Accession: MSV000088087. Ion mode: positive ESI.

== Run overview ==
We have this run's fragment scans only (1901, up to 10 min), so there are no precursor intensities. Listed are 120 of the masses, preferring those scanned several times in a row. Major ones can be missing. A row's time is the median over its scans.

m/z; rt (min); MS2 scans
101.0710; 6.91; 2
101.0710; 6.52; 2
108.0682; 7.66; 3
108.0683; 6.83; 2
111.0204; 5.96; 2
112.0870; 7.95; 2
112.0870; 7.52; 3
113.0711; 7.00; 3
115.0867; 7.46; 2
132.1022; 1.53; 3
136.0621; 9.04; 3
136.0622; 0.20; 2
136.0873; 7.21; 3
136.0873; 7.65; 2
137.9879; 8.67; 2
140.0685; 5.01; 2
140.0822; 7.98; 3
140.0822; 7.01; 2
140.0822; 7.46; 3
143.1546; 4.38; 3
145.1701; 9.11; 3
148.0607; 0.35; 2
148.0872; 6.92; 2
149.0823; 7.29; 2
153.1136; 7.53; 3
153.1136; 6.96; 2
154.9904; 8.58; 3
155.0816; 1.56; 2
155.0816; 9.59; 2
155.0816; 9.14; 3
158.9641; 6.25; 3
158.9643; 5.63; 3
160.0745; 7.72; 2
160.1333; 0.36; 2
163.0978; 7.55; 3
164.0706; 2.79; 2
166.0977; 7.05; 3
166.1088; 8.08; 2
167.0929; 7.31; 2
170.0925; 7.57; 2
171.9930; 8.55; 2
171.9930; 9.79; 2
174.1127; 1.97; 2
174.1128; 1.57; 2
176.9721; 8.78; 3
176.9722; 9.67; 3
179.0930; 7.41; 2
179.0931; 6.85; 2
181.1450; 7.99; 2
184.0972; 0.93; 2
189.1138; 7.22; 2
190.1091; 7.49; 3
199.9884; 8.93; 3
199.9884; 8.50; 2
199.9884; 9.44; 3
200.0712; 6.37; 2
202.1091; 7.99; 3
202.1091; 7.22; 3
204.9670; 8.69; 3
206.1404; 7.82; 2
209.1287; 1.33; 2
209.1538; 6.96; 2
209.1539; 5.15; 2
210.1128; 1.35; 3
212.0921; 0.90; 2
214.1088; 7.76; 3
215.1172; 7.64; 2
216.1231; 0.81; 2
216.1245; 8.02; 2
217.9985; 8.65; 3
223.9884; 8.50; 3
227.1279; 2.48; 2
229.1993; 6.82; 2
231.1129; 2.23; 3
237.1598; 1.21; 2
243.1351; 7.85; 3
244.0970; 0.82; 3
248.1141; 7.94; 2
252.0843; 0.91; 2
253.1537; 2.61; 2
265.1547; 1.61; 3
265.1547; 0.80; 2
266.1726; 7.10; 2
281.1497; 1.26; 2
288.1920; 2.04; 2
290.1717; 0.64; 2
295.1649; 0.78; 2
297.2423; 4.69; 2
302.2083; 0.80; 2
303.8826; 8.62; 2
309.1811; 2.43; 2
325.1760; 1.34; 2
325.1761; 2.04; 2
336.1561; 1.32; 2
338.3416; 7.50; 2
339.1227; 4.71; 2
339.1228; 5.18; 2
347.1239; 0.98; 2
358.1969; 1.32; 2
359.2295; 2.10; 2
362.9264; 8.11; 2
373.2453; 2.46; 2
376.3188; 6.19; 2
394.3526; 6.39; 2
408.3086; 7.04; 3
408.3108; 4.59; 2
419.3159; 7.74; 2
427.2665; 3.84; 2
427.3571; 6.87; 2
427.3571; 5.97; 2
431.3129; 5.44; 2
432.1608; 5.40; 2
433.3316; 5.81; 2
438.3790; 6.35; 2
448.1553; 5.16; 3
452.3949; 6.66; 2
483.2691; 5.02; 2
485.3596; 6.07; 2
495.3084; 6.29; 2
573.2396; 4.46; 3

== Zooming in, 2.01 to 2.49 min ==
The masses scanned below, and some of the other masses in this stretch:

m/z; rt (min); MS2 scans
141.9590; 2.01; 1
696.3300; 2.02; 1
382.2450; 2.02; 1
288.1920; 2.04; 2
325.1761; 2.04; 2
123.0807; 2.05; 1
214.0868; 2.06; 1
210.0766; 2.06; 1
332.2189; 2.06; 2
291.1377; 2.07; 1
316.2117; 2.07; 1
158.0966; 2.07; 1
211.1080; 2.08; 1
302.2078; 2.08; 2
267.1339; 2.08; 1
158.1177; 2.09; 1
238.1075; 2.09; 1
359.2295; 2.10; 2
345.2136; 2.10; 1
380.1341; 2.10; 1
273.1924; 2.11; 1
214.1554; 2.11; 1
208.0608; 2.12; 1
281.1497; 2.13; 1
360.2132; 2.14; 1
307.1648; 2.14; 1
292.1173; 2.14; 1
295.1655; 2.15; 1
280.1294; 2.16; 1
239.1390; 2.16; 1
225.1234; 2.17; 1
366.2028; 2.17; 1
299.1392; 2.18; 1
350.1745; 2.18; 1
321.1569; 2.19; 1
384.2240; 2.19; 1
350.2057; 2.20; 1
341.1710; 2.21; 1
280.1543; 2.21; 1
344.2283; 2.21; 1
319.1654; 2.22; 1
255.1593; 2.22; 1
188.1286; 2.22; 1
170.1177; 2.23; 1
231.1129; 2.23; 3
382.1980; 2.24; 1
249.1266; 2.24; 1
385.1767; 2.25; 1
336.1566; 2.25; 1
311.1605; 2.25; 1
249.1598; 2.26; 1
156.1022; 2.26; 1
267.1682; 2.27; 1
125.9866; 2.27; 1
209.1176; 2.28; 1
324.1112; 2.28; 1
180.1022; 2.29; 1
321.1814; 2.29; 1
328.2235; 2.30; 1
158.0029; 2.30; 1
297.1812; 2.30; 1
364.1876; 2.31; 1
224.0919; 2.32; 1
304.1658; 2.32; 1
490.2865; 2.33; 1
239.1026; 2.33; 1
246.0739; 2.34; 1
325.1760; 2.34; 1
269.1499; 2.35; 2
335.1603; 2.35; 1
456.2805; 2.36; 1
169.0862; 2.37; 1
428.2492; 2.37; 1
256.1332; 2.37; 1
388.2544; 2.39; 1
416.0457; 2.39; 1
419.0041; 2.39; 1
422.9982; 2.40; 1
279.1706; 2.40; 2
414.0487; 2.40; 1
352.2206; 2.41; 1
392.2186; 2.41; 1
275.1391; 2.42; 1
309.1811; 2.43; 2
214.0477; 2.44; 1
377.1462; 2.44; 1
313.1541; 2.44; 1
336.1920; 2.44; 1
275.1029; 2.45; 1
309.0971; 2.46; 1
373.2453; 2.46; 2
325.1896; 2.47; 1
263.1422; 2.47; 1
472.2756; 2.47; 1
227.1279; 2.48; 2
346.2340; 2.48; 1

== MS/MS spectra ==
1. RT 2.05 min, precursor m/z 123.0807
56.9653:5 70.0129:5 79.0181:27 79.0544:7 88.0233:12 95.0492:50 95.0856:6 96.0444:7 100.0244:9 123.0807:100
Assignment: Likely formula C8H10O ([M+H]+, ion C8H11O+). Estimated probability 0.92.
Peaks:
m/z 79.0181 C5H3O+ (loss of C3H8)
m/z 79.0544 C6H7+ (loss of C2H4O)
m/z 95.0492 C6H7O+ (loss of C2H4)
m/z 95.0856 C7H11+ (loss of CO)
m/z 123.0807 precursor

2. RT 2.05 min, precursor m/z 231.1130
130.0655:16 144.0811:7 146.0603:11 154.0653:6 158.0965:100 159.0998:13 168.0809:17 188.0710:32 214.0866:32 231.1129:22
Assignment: [M+H]+, C13H14N2O2, CC1NC(C(=O)O)Cc2c1[nH]c1ccccc21, Tetrahydroharman-3-carboxylic acid [level 2] A positional isomer or stereoisomer could give the same spectrum.
Peaks:
m/z 130.0655 C9H8N+ indolylmethyl (quinolinium)
m/z 144.0811 C10H10N+ (loss of C3H5NO2)
m/z 146.0603 C9H8NO+ (loss of C4H7NO)
m/z 154.0653 C11H8N+ (loss of C2H7NO2)
m/z 158.0965 C11H12N+ (loss of C2H3NO2)
m/z 168.0809 C12H10N+ (loss of CH5NO2)
m/z 188.0710 C11H10NO2+ (loss of C2H5N)
m/z 214.0866 C13H12NO2+ (loss of NH3)
m/z 231.1129 precursor

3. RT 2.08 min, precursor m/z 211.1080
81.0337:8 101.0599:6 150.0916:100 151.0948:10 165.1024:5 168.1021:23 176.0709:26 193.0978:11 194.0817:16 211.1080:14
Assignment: Likely formula C10H14N2O3 ([M+H]+, ion C10H15N2O3+). Estimated probability 0.99.
Chance of each structure for C10H14N2O3 [M+H]+:
NC(=O)c1ccn(CCCCC(=O)O)c1 (in silico), p=0.10
not listed, p=0.90
Peaks:
m/z 81.0337 C5H5O+
m/z 101.0599 C5H9O2+
m/z 150.0916 C9H12NO+ (loss of CH3NO2)
m/z 165.1024 C9H13N2O+ (loss of CH2O2)
m/z 168.1021 C9H14NO2+ (loss of HNCO)
m/z 176.0709 C10H10NO2+ (loss of H2O + NH3)
m/z 193.0978 C10H13N2O2+ (loss of H2O)
m/z 194.0817 C10H12NO3+ (loss of NH3)
m/z 211.1080 precursor

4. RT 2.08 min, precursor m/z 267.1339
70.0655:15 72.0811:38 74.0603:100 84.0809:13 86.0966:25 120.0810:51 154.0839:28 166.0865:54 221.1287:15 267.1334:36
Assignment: Level 3: C13H18N2O4 | [M+H]+ | H-Thr-Phe-OH or isomer | N(C(=O)C(N)C(C)O)C(Cc1ccccc1)C(=O)O.
Peaks:
m/z 70.0655 C4H8N+
m/z 72.0811 C4H10N+
m/z 74.0603 C3H8NO+
m/z 84.0809 C5H10N+
m/z 86.0966 C5H12N+
m/z 120.0810 C8H10N+
m/z 166.0865 C9H12NO2+
m/z 221.1287 C12H17N2O2+ (loss of CH2O2)
m/z 267.1334 precursor

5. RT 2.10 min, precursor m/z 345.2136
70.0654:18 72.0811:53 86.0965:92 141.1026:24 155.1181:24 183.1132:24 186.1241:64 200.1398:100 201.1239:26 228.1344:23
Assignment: Likely formula C15H28N4O5 ([M+H]+, ion C15H29N4O5+). Estimated probability 0.98.
Peaks:
m/z 70.0654 C4H8N+
m/z 72.0811 C4H10N+
m/z 86.0965 C5H12N+
m/z 141.1026 C7H13N2O+
m/z 155.1181 C8H15N2O+
m/z 183.1132 C9H15N2O2+
m/z 186.1241 C8H16N3O2+
m/z 200.1398 C9H18N3O2+
m/z 201.1239 C9H17N2O3+
m/z 228.1344 C10H18N3O3+

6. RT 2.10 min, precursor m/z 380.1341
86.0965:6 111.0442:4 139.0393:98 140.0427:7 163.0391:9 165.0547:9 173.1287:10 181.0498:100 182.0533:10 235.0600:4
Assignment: Likely formula C18H18O8 ([M+NH4]+, ion C18H22NO8+). Estimated probability 0.98.
Peaks:
m/z 111.0442 C6H7O2+
m/z 139.0393 C7H7O3+
m/z 163.0391 C9H7O3+
m/z 165.0547 C9H9O3+
m/z 181.0498 C9H9O4+
m/z 235.0600 C12H11O5+

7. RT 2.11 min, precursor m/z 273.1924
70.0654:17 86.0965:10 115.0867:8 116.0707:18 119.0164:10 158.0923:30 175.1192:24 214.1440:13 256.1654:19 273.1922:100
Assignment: Tentative: Arg-C6:0 (C12H24N4O3, [M+H]+), N(C(=O)CCCCC)C(CCCN=C(N)N)C(=O)O, or a close isomer.
Peaks:
m/z 70.0654 C4H8N+
m/z 115.0867 C5H11N2O+
m/z 116.0707 C5H10NO2+
m/z 158.0923 C6H12N3O2+
m/z 175.1192 C6H15N4O2+ (loss of C6H10O)
m/z 214.1440 C11H20NO3+ (loss of CH5N3)
m/z 256.1654 C12H22N3O3+ (loss of NH3)
m/z 273.1922 precursor

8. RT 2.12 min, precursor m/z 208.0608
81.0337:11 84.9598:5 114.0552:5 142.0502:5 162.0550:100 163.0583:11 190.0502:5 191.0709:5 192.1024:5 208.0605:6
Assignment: Ion formula C10H10NO4+; adduct and structure open. Estimated probability 0.98.
Peaks:
m/z 81.0337 C5H5O+
m/z 142.0502 C6H8NO3+ (loss of C4H2O)
m/z 162.0550 C9H8NO2+ (loss of CH2O2)
m/z 190.0502 C10H8NO3+ (loss of H2O)
m/z 208.0605 precursor

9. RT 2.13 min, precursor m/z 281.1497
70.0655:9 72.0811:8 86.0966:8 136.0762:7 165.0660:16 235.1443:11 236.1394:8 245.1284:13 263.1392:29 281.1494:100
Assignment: Likely formula C14H20N2O4 ([M+H]+, ion C14H21N2O4+). Estimated probability 0.92.
Chance of each structure for C14H20N2O4 [M+H]+:
CCC(C)C(N=Cc1c(CO)cnc(C)c1O)C(=O)O, p=0.39
Cc1ncc(CO)c(C=NCCCCCC(=O)O)c1O, p=0.09
Cc1ncc(CO)c(C=NC(CC(C)C)C(=O)O)c1O, p=0.08
not listed, p=0.44
Peaks:
m/z 70.0655 C4H8N+
m/z 72.0811 C4H10N+
m/z 86.0966 C5H12N+
m/z 136.0762 C8H10NO+
m/z 165.0660 C8H9N2O2+
m/z 235.1443 C13H19N2O2+ (loss of CH2O2)
m/z 245.1284 C14H17N2O2+ (loss of 2 H2O)
m/z 263.1392 C14H19N2O3+ (loss of H2O)
m/z 281.1494 precursor

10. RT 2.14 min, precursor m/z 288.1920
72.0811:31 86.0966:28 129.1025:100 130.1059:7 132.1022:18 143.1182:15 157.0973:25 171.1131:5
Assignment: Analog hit: ValylIsoleucine | CCC(C)C(NC(=O)C(N)C(C)C)C(=O)O | [M+H]+ | delta +57.0215 | +C2H3NO. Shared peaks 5, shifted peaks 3. So [M+H]+ of C13H25N3O4. Treat the relationship as a lead only.
Peaks:
m/z 72.0811 C4H10N+
m/z 86.0966 C5H12N+
m/z 129.1025 C6H13N2O+
m/z 132.1022 C6H14NO2+
m/z 143.1182 C7H15N2O+

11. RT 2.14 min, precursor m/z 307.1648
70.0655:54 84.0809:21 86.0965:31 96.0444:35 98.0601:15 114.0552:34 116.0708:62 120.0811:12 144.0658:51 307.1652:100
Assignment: Ion formula C16H23N2O4+; adduct and structure open. Estimated probability 0.97.
Peaks:
m/z 70.0655 C4H8N+
m/z 84.0809 C5H10N+
m/z 86.0965 C5H12N+
m/z 96.0444 C5H6NO+
m/z 98.0601 C5H8NO+
m/z 114.0552 C5H8NO2+
m/z 116.0708 C5H10NO2+
m/z 120.0811 C8H10N+
m/z 144.0658 C6H10NO3+
m/z 307.1652 precursor

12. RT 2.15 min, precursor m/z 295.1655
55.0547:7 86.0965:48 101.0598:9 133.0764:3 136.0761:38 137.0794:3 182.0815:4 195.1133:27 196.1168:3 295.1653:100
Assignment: Likely formula C15H22N2O4 ([M+H]+, ion C15H23N2O4+). Estimated probability 0.79.
Peaks:
m/z 55.0547 C4H7+
m/z 86.0965 C5H12N+
m/z 101.0598 C5H9O2+
m/z 133.0764 C8H9N2+
m/z 136.0761 C8H10NO+
m/z 182.0815 C9H12NO3+
m/z 195.1133 C10H15N2O2+
m/z 295.1653 precursor

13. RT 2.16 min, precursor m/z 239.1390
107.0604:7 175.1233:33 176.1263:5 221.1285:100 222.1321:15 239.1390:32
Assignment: Likely formula C12H18N2O3 ([M+H]+, ion C12H19N2O3+). Estimated probability 0.98. Likely class: Carboxylic acids and derivatives.
Peaks:
m/z 107.0604 C6H7N2+
m/z 175.1233 C11H15N2+ (loss of CH2O2 + H2O)
m/z 221.1285 C12H17N2O2+ (loss of H2O)
m/z 239.1390 precursor

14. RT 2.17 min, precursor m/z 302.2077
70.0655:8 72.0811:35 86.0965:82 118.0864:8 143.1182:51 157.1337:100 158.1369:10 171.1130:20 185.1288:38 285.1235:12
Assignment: Likely formula C14H27N3O4 ([M+H]+, ion C14H28N3O4+). Estimated probability 0.99.
Peaks:
m/z 70.0655 C4H8N+
m/z 72.0811 C4H10N+
m/z 86.0965 C5H12N+
m/z 118.0864 C5H12NO2+
m/z 143.1182 C7H15N2O+
m/z 157.1337 C8H17N2O+
m/z 171.1130 C8H15N2O2+
m/z 185.1288 C9H17N2O2+

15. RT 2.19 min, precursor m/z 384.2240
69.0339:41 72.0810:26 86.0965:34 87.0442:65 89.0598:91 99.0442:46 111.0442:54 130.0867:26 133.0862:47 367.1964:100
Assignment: Ion formula probably C16H34NO9+. Estimated probability 0.81.
Peaks:
m/z 69.0339 C4H5O+
m/z 87.0442 C4H7O2+
m/z 89.0598 C4H9O2+
m/z 99.0442 C5H7O2+
m/z 111.0442 C6H7O2+
m/z 133.0862 C6H13O3+
m/z 367.1964 C16H31O9+ (loss of NH3)

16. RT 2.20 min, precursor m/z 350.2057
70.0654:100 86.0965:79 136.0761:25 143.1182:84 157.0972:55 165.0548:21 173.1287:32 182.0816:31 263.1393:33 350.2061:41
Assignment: Ion formula probably C16H29N3NaO4+. Another ion of the same compound would help confirm this. Estimated probability 0.68.
Peaks:
m/z 70.0654 C4H8N+
m/z 86.0965 C5H12N+
m/z 136.0761 C8H10NO+
m/z 143.1182 C7H15N2O+
m/z 157.0972 C7H13N2O2+
m/z 165.0548 C9H9O3+
m/z 173.1287 C8H17N2O2+
m/z 182.0816 C9H12NO3+
m/z 263.1393 C14H19N2O3+
m/z 350.2061 precursor

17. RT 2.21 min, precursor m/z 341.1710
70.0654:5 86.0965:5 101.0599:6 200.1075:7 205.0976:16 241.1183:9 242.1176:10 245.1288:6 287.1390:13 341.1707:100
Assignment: Likely formula C16H24N2O6 ([M+H]+, ion C16H25N2O6+). Estimated probability 0.79.
Peaks:
m/z 70.0654 C4H8N+
m/z 86.0965 C5H12N+
m/z 101.0599 C5H9O2+
m/z 200.1075 C13H14NO+
m/z 205.0976 C11H13N2O2+
m/z 241.1183 C11H17N2O4+
m/z 242.1176 C15H16NO2+
m/z 245.1288 C14H17N2O2+
m/z 287.1390 C16H19N2O3+ (loss of 3 H2O)
m/z 341.1707 precursor

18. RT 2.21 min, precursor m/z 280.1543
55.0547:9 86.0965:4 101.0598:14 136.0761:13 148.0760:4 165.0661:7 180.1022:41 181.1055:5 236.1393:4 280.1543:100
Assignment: Ion formula C15H22NO4+; adduct and structure open. This scan alone may not settle the call. Estimated probability 0.97.
Peaks:
m/z 55.0547 C4H7+
m/z 86.0965 C5H12N+
m/z 101.0598 C5H9O2+
m/z 136.0761 C8H10NO+
m/z 148.0760 C9H10NO+
m/z 180.1022 C10H14NO2+
m/z 280.1543 precursor

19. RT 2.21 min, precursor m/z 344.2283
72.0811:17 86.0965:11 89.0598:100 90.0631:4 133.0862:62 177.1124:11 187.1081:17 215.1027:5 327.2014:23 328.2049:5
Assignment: Best structure, with high confidence: heptaethylene glycol, OCCOCCOCCOCCOCCOCCOCCO (C14H30O8, [M+NH4]+). Estimated probability 0.94. Likely class: Organooxygen compounds.
Chance of each structure for C14H30O8 [M+NH4]+:
heptaethylene glycol, OCCOCCOCCOCCOCCOCCOCCO, p=0.94
not listed, p=0.06
Peaks:
m/z 89.0598 C4H9O2+ from *CCOCCO
m/z 133.0862 C6H13O3+ from *CCOCCOCCO
m/z 177.1124 C8H17O4+ from *CCOCCOCCOCCO
m/z 327.2014 C14H31O8+ (loss of NH3)

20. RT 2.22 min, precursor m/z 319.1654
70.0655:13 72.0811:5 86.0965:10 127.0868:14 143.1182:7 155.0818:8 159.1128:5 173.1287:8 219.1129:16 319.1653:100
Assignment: Likely formula C17H22N2O4 ([M+H]+, ion C17H23N2O4+). This scan alone may not settle the call. Estimated probability 0.73.
Peaks:
m/z 70.0655 C4H8N+
m/z 72.0811 C4H10N+
m/z 86.0965 C5H12N+
m/z 127.0868 C6H11N2O+
m/z 143.1182 C7H15N2O+
m/z 155.0818 C7H11N2O2+
m/z 159.1128 C7H15N2O2+
m/z 173.1287 C8H17N2O2+
m/z 219.1129 C12H15N2O2+
m/z 319.1653 precursor

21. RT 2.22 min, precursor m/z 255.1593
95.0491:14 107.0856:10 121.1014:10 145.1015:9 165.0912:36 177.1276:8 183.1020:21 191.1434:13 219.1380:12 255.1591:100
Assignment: Formula only (level 4): ion C14H23O4+; adduct uncertain.
Peaks:
m/z 95.0491 C6H7O+
m/z 107.0856 C8H11+
m/z 121.1014 C9H13+
m/z 145.1015 C11H13+
m/z 165.0912 C10H13O2+ (loss of C4H10O2)
m/z 177.1276 C12H17O+ (loss of C2H6O3)
m/z 183.1020 C10H15O3+ (loss of C4H8O)
m/z 191.1434 C13H19O+ (loss of CH2O2 + H2O)
m/z 219.1380 C14H19O2+ (loss of 2 H2O)
m/z 255.1591 precursor

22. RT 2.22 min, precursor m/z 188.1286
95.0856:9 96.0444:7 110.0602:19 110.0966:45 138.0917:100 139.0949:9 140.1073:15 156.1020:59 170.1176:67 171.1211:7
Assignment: Likely formula C9H17NO3 ([M+H]+, ion C9H18NO3+). Estimated probability 0.99.
Peaks:
m/z 95.0856 C7H11+ (loss of C2H7NO3)
m/z 96.0444 C5H6NO+
m/z 110.0602 C6H8NO+
m/z 110.0966 C7H12N+ (loss of C2H6O3)
m/z 138.0917 C8H12NO+
m/z 140.1073 C8H14NO+ (loss of CH4O2)
m/z 156.1020 C8H14NO2+ (loss of CH4O)
m/z 170.1176 C9H16NO2+ (loss of H2O)

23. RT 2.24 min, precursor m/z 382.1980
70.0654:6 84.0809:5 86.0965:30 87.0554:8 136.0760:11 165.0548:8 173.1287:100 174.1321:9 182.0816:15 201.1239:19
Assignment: Likely formula C18H27N3O6 ([M+H]+, ion C18H28N3O6+). Estimated probability 0.99. Likely class: Polypeptides.
Peaks:
m/z 70.0654 C4H8N+
m/z 84.0809 C5H10N+
m/z 86.0965 C5H12N+
m/z 87.0554 C3H7N2O+
m/z 136.0760 C8H10NO+
m/z 165.0548 C9H9O3+
m/z 173.1287 C8H17N2O2+
m/z 182.0816 C9H12NO3+
m/z 201.1239 C9H17N2O3+

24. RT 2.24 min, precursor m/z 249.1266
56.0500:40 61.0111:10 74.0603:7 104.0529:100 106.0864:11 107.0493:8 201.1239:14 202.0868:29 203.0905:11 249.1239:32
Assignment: Likely formula C10H20N2O3S ([M+H]+, ion C10H21N2O3S+). Estimated probability 0.99. Likely class: Carboxylic acids and derivatives.
Chance of each structure for C10H20N2O3S [M+H]+:
met-val, CSCCC(N)C(=O)NC(C(=O)O)C(C)C, p=0.31
not listed, p=0.69
Peaks:
m/z 56.0500 C3H6N+
m/z 61.0111 C2H5S+
m/z 74.0603 C3H8NO+
m/z 104.0529 C4H10NS+
m/z 106.0864 C4H12NO2+
m/z 107.0493 C7H7O+
m/z 201.1239 C9H17N2O3+ (loss of CH4S)

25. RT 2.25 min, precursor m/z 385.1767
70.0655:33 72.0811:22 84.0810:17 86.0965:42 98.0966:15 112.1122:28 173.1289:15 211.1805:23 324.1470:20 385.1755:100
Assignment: Likely formula C21H24N2O5 ([M+H]+, ion C21H25N2O5+). This scan alone may not settle the call. Estimated probability 0.72.
Chance of each structure for C21H21NO5 [M+NH4]+:
(4-oxo-3-phenoxychromen-7-yl) 2-amino-3-methylpentanoate, CCC(C)C(N)C(=O)Oc1ccc2c(=O)c(Oc3ccccc3)coc2c1, p=0.11
not listed, p=0.89
Peaks:
m/z 70.0655 C4H8N+
m/z 72.0811 C4H10N+
m/z 84.0810 C5H10N+
m/z 86.0965 C5H12N+
m/z 98.0966 C6H12N+
m/z 112.1122 C7H14N+
m/z 173.1289 C8H17N2O2+
m/z 324.1470 C19H20N2O3+•
m/z 385.1755 precursor

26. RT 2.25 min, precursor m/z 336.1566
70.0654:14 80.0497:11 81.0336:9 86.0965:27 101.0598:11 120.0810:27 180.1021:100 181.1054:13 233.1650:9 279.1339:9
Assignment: Ion formula probably C16H22N3O5+. Another ion of the same compound would help confirm this. Estimated probability 0.52.
Peaks:
m/z 70.0654 C4H8N+
m/z 80.0497 C5H6N+
m/z 81.0336 C5H5O+
m/z 86.0965 C5H12N+
m/z 101.0598 C5H9O2+
m/z 120.0810 C8H10N+
m/z 180.1021 C10H14NO2+
m/z 233.1650 C14H21N2O+
m/z 279.1339 C14H19N2O4+ (loss of C2H3NO)

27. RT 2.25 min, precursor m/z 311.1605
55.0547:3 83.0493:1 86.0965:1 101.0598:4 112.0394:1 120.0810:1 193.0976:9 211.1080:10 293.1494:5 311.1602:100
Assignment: Ion formula probably C15H23N2O5+. Estimated probability 0.68.
Chance of each structure for C15H22N2O5 [M+H]+:
5-[[3-(4-carboxybutoxy)-2-pyridinyl]amino]pentanoic acid, O=C(O)CCCCNc1ncccc1OCCCCC(=O)O, p=0.31
O=C(O)CCCCN(CCCCC(=O)O)c1ncccc1O (in silico), p=0.03
not listed, p=0.66
Peaks:
m/z 55.0547 C4H7+
m/z 83.0493 C5H7O+
m/z 86.0965 C5H12N+
m/z 101.0598 C5H9O2+
m/z 112.0394 C5H6NO2+
m/z 120.0810 C8H10N+
m/z 193.0976 C10H13N2O2+
m/z 211.1080 C10H15N2O3+
m/z 293.1494 C15H21N2O4+ (loss of H2O)
m/z 311.1602 precursor

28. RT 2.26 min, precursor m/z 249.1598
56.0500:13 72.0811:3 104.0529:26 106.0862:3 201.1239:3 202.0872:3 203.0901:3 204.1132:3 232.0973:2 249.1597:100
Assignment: Ion formula probably C14H21N2O2+. This scan alone may not settle the call.

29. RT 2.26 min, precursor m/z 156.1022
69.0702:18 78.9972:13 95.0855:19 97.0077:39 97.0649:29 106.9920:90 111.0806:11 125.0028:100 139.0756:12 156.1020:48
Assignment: Likely formula C8H13NO2 ([M+H]+, ion C8H14NO2+). Much of the strong signal is not assigned to this ion.

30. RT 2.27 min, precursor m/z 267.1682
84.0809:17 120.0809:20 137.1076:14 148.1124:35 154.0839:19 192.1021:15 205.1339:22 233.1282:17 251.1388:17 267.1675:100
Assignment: Ion formula C12H24N2NaO3+; adduct and structure open. This scan alone may not settle the call. Estimated probability 0.91.
Chance of each structure for C12H24N2O3 [M+Na]+:
Leucylleucine, CC(C)CC(N)C(=O)NC(CC(C)C)C(=O)O, p=0.09
H-Ile-Leu-OH, CCC(C)C(N)C(=O)NC(CC(C)C)C(=O)O, p=0.05
Isoleucylisoleucine, CCC(C)C(N)C(=O)NC(C(=O)O)C(C)CC, p=0.04
H-Leu-Ile-OH, CCC(C)C(NC(=O)C(N)CC(C)C)C(=O)O, p=0.03
not listed, p=0.79
Peaks:
m/z 84.0809 C5H10N+
m/z 120.0809 C8H10N+
m/z 137.1076 C8H13N2+
m/z 148.1124 C10H14N+
m/z 154.0839 C6H13NNaO2+
m/z 267.1675 precursor

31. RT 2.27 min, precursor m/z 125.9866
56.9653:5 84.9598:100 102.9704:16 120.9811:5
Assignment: Likely calcium adduct ion: CaC3H4NO2+. Estimated probability 0.65.

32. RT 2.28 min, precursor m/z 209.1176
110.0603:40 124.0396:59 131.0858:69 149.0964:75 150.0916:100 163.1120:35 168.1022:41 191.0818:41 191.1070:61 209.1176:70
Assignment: Ion formula C12H17O3+; adduct and structure open. Estimated probability 0.99.
Peaks:
m/z 131.0858 C10H11+ (loss of C2H6O3)
m/z 149.0964 C10H13O+ (loss of C2H4O2)
m/z 163.1120 C11H15O+ (loss of CH2O2)
m/z 191.1070 C12H15O2+ (loss of H2O)
m/z 209.1176 precursor

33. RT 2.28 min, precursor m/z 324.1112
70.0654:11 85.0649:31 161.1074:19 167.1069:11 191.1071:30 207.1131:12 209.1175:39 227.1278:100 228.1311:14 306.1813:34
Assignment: Fragments with one fitting formula: 167.1069 C10H15O2+, 161.1074 C10H13N2+, 85.0649 C5H9O+, 70.0654 C4H8N+.

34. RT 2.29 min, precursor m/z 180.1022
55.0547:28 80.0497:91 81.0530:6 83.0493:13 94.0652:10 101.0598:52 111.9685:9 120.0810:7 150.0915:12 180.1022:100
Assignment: Ion formula C10H14NO2+; adduct and structure open. Estimated probability 0.99.
Peaks:
m/z 55.0547 C4H7+
m/z 80.0497 C5H6N+
m/z 83.0493 C5H7O+ (loss of C5H7NO)
m/z 94.0652 C6H8N+ (loss of C4H6O2)
m/z 101.0598 C5H9O2+ (loss of C5H5N)
m/z 120.0810 C8H10N+ (loss of C2H4O2)
m/z 150.0915 C9H12NO+ (loss of CH2O)
m/z 180.1022 precursor

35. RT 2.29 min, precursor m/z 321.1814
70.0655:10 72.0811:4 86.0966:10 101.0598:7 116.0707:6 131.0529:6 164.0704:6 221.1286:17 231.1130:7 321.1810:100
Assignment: Ion formula probably C17H25N2O4+. Another ion of the same compound would help confirm this. Estimated probability 0.61.
Peaks:
m/z 70.0655 C4H8N+
m/z 72.0811 C4H10N+
m/z 86.0966 C5H12N+
m/z 101.0598 C5H9O2+
m/z 116.0707 C5H10NO2+
m/z 164.0704 C9H10NO2+
m/z 221.1286 C12H17N2O2+
m/z 231.1130 C13H15N2O2+ (loss of C4H10O2)
m/z 321.1810 precursor

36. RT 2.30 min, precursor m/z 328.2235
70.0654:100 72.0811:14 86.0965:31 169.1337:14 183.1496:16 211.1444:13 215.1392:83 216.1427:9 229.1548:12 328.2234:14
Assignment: Likely formula C16H29N3O4 ([M+H]+, ion C16H30N3O4+). Estimated probability 1.00. Likely class: Carboxylic acids and derivatives.
Chance of each structure for C16H29N3O4 [M+H]+:
Ile-Pro-Val, CCC(C)C(N)C(=O)N1CCCC1C(=O)NC(C(=O)O)C(C)C, p=0.28
Leu-Pro-Val, CC(C)CC(N)C(=O)N1CCCC1C(=O)NC(C(=O)O)C(C)C, p=0.10
CCC(C)C(NC(=O)C1CCCN1C(=O)C(N)C(C)C)C(=O)O, p=0.03
not listed, p=0.59
Peaks:
m/z 70.0654 C4H8N+
m/z 72.0811 C4H10N+
m/z 86.0965 C5H12N+
m/z 169.1337 C9H17N2O+
m/z 183.1496 C10H19N2O+
m/z 211.1444 C11H19N2O2+
m/z 215.1392 C10H19N2O3+
m/z 229.1548 C11H21N2O3+ (loss of C5H9NO)
m/z 328.2234 precursor

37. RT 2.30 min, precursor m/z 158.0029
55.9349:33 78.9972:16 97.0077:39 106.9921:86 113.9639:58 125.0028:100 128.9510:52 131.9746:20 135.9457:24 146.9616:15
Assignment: Likely iron adduct ion: FeC5H10O2+. This scan alone may not settle the call. Estimated probability 0.95.

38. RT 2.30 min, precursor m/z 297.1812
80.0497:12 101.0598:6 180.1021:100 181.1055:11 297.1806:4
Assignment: Ion formula probably C15H25N2O4+. Another ion of the same compound would help confirm this. Estimated probability 0.74.
Peaks:
m/z 80.0497 C5H6N+
m/z 101.0598 C5H9O2+
m/z 180.1021 C10H14NO2+
m/z 297.1806 precursor

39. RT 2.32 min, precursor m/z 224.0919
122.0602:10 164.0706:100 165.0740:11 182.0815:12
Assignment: Likely formula C11H13NO4 ([M+H]+, ion C11H14NO4+). Estimated probability 1.00. Likely class: Phenylpropanoic acids.
Chance of each structure for C11H13NO4 [M+H]+:
3-(3-acetamido-4-hydroxyphenyl)propanoic acid, CC(=O)Nc1cc(CCC(=O)O)ccc1O, p=0.26
not listed, p=0.74
Peaks:
m/z 122.0602 C7H8NO+
m/z 164.0706 C9H10NO2+ (loss of C2H4O2)
m/z 182.0815 C9H12NO3+ (loss of C2H2O)

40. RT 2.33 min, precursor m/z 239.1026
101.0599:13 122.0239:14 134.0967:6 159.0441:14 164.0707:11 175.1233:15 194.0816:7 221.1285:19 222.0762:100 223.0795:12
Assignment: Ion formula C11H15N2O4+; adduct and structure open. Estimated probability 0.97.
Peaks:
m/z 101.0599 C5H9O2+
m/z 122.0239 C6H4NO2+
m/z 134.0967 C9H12N+
m/z 159.0441 C10H7O2+
m/z 164.0707 C9H10NO2+ (loss of C2H5NO2)
m/z 194.0816 C10H12NO3+ (loss of CH3NO)
m/z 222.0762 C11H12NO4+ (loss of NH3)

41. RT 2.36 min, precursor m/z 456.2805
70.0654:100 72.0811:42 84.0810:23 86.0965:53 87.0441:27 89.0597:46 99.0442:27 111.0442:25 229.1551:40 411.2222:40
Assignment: Precursor loses C2H7N to 411.2222. Fragments with one fitting formula: 111.0442 C6H7O2+, 99.0442 C5H7O2+, 89.0597 C4H9O2+, 87.0441 C4H7O2+, 86.0965 C5H12N+, 84.0810 C5H10N+, 72.0811 C4H10N+, 70.0654 C4H8N+. Possible markers: 89.0597 (polyethylene glycol unit), 86.0965 (leucine or isoleucine immonium), 84.0810 (lysine or pipecolate immonium).

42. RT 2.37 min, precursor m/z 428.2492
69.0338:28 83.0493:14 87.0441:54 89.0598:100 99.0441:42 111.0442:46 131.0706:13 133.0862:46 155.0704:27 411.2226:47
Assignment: Ion formula C18H38NO10+; adduct and structure open. Estimated probability 0.99.
Peaks:
m/z 69.0338 C4H5O+
m/z 83.0493 C5H7O+
m/z 87.0441 C4H7O2+
m/z 89.0598 C4H9O2+
m/z 99.0441 C5H7O2+
m/z 111.0442 C6H7O2+
m/z 131.0706 C6H11O3+
m/z 133.0862 C6H13O3+
m/z 155.0704 C8H11O3+
m/z 411.2226 C18H35O10+ (loss of NH3)

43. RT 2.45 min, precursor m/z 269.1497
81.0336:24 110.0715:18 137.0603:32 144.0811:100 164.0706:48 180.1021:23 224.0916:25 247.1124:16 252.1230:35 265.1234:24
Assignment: Ion formula probably C13H21N2O4+. Estimated probability 0.80.
Peaks:
m/z 81.0336 C5H5O+
m/z 137.0603 C8H9O2+
m/z 144.0811 C10H10N+
m/z 164.0706 C9H10NO2+
m/z 180.1021 C10H14NO2+ (loss of C3H7NO2)
m/z 224.0916 C11H14NO4+ (loss of C2H7N)
m/z 252.1230 C13H18NO4+ (loss of NH3)

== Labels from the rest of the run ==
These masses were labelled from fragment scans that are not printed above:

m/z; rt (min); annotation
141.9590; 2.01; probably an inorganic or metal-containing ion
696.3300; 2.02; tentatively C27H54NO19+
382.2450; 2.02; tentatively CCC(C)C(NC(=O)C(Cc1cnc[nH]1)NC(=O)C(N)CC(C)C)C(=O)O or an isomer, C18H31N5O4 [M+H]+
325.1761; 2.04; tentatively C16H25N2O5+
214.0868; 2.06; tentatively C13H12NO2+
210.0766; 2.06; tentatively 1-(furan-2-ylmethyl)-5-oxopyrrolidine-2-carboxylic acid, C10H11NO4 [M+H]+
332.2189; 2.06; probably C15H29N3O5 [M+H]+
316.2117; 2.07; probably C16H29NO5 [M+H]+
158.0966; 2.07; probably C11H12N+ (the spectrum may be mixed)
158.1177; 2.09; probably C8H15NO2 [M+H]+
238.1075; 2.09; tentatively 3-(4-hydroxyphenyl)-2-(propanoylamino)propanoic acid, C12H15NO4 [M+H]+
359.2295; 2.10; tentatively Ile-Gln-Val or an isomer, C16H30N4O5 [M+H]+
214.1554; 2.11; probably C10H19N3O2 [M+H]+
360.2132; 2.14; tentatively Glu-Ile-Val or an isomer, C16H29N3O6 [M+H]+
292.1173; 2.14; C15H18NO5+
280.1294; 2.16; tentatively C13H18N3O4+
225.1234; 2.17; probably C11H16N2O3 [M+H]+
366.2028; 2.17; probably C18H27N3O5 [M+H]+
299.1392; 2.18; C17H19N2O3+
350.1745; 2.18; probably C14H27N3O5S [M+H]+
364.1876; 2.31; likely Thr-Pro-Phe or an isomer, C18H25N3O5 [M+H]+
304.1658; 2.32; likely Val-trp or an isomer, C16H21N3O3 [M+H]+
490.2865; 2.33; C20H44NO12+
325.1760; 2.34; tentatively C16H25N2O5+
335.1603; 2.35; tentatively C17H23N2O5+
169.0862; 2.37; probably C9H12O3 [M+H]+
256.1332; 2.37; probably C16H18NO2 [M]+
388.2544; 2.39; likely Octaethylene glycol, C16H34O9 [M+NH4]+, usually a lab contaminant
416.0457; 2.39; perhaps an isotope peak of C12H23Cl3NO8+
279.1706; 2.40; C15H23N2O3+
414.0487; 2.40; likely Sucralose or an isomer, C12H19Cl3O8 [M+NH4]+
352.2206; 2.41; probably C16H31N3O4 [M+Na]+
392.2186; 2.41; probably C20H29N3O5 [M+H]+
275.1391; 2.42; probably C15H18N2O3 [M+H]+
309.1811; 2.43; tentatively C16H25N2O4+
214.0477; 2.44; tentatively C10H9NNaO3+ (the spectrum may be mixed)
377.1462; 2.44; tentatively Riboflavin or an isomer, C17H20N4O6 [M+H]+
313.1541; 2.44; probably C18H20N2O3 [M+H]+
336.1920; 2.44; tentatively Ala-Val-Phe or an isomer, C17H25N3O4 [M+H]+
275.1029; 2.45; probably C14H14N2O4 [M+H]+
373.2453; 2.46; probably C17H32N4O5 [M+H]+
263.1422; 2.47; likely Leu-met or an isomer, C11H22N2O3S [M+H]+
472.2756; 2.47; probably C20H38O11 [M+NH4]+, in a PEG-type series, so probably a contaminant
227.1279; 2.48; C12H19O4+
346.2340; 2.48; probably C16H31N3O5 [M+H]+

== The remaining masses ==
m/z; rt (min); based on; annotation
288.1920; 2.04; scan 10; probably C13H25N3O4 [M+H]+
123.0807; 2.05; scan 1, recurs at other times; probably C8H10O [M+H]+ (perhaps background, or a peak's tail)
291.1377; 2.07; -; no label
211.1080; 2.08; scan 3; probably C10H14N2O3 [M+H]+
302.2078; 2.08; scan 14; probably C14H27N3O4 [M+H]+
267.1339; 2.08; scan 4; tentatively H-Thr-Phe-OH or an isomer, C13H18N2O4 [M+H]+
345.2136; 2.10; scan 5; probably C15H28N4O5 [M+H]+
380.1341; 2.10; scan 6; probably C18H18O8 [M+NH4]+
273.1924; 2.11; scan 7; tentatively Arg-C6:0 or an isomer, C12H24N4O3 [M+H]+
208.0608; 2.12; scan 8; C10H10NO4+
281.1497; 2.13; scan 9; probably C14H20N2O4 [M+H]+
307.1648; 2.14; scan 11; C16H23N2O4+
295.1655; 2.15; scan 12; probably C15H22N2O4 [M+H]+
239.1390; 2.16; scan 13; probably C12H18N2O3 [M+H]+
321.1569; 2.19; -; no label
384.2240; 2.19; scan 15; tentatively C16H34NO9+, in a PEG-type series, so probably a contaminant
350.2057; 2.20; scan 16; tentatively C16H29N3NaO4+
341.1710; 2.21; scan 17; probably C16H24N2O6 [M+H]+
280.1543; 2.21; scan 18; probably C15H22NO4+
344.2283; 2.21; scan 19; heptaethylene glycol, C14H30O8 [M+NH4]+, usually a lab contaminant
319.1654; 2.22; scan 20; probably C17H22N2O4 [M+H]+
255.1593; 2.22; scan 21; C14H23O4+
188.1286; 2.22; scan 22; probably C9H17NO3 [M+H]+
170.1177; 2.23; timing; probably [M+H-H2O]+ of the molecule that gives 188.1286 (C9H17NO3)
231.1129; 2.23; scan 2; putatively Tetrahydroharman-3-carboxylic acid, C13H14N2O2 [M+H]+
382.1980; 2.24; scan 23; probably C18H27N3O6 [M+H]+
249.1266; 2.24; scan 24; probably C10H20N2O3S [M+H]+
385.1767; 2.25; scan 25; probably C21H24N2O5 [M+H]+
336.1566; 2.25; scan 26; tentatively C16H22N3O5+
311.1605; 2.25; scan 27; tentatively C15H23N2O5+
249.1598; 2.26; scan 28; tentatively C14H21N2O2+
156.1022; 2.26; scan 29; probably C8H13NO2 [M+H]+ (the spectrum may be mixed)
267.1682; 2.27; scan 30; probably C12H24N2NaO3+
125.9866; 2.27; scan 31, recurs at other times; probably a calcium adduct ion (perhaps background, or a peak's tail)
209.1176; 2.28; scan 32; C12H17O3+
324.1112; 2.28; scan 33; no label
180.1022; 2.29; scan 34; C10H14NO2+
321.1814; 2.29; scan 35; tentatively C17H25N2O4+
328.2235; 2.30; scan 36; probably C16H29N3O4 [M+H]+
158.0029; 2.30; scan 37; probably an iron adduct ion
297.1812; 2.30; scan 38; tentatively C15H25N2O4+
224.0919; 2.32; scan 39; probably C11H13NO4 [M+H]+
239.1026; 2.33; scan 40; C11H15N2O4+
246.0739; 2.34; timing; probably [M+Na]+ of the molecule that gives 224.0919 (C11H13NO4)
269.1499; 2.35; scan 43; tentatively C13H21N2O4+
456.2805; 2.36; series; probably an ethoxylated polymer, one of a series with steps of C2H4O
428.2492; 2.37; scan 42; C18H38NO10+, in a PEG-type series, so probably a contaminant
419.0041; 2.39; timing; probably [M+Na]+ of the molecule that gives 414.0487 (likely Sucralose or an isomer)
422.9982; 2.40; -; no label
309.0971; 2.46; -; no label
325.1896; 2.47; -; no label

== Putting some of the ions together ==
- At 2.22 min, 2 masses probably come from one molecule, C9H17NO3: 188.1286 [M+H]+ and 170.1177 [M+H-H2O]+.
- At 2.32 min, 2 masses probably come from one molecule, C11H13NO4: 224.0919 [M+H]+ and 246.0739 [M+Na]+.
- At 2.40 min, 2 masses probably come from one molecule, likely Sucralose or an isomer (C12H19Cl3O8): 414.0487 [M+NH4]+ and 419.0041 [M+Na]+.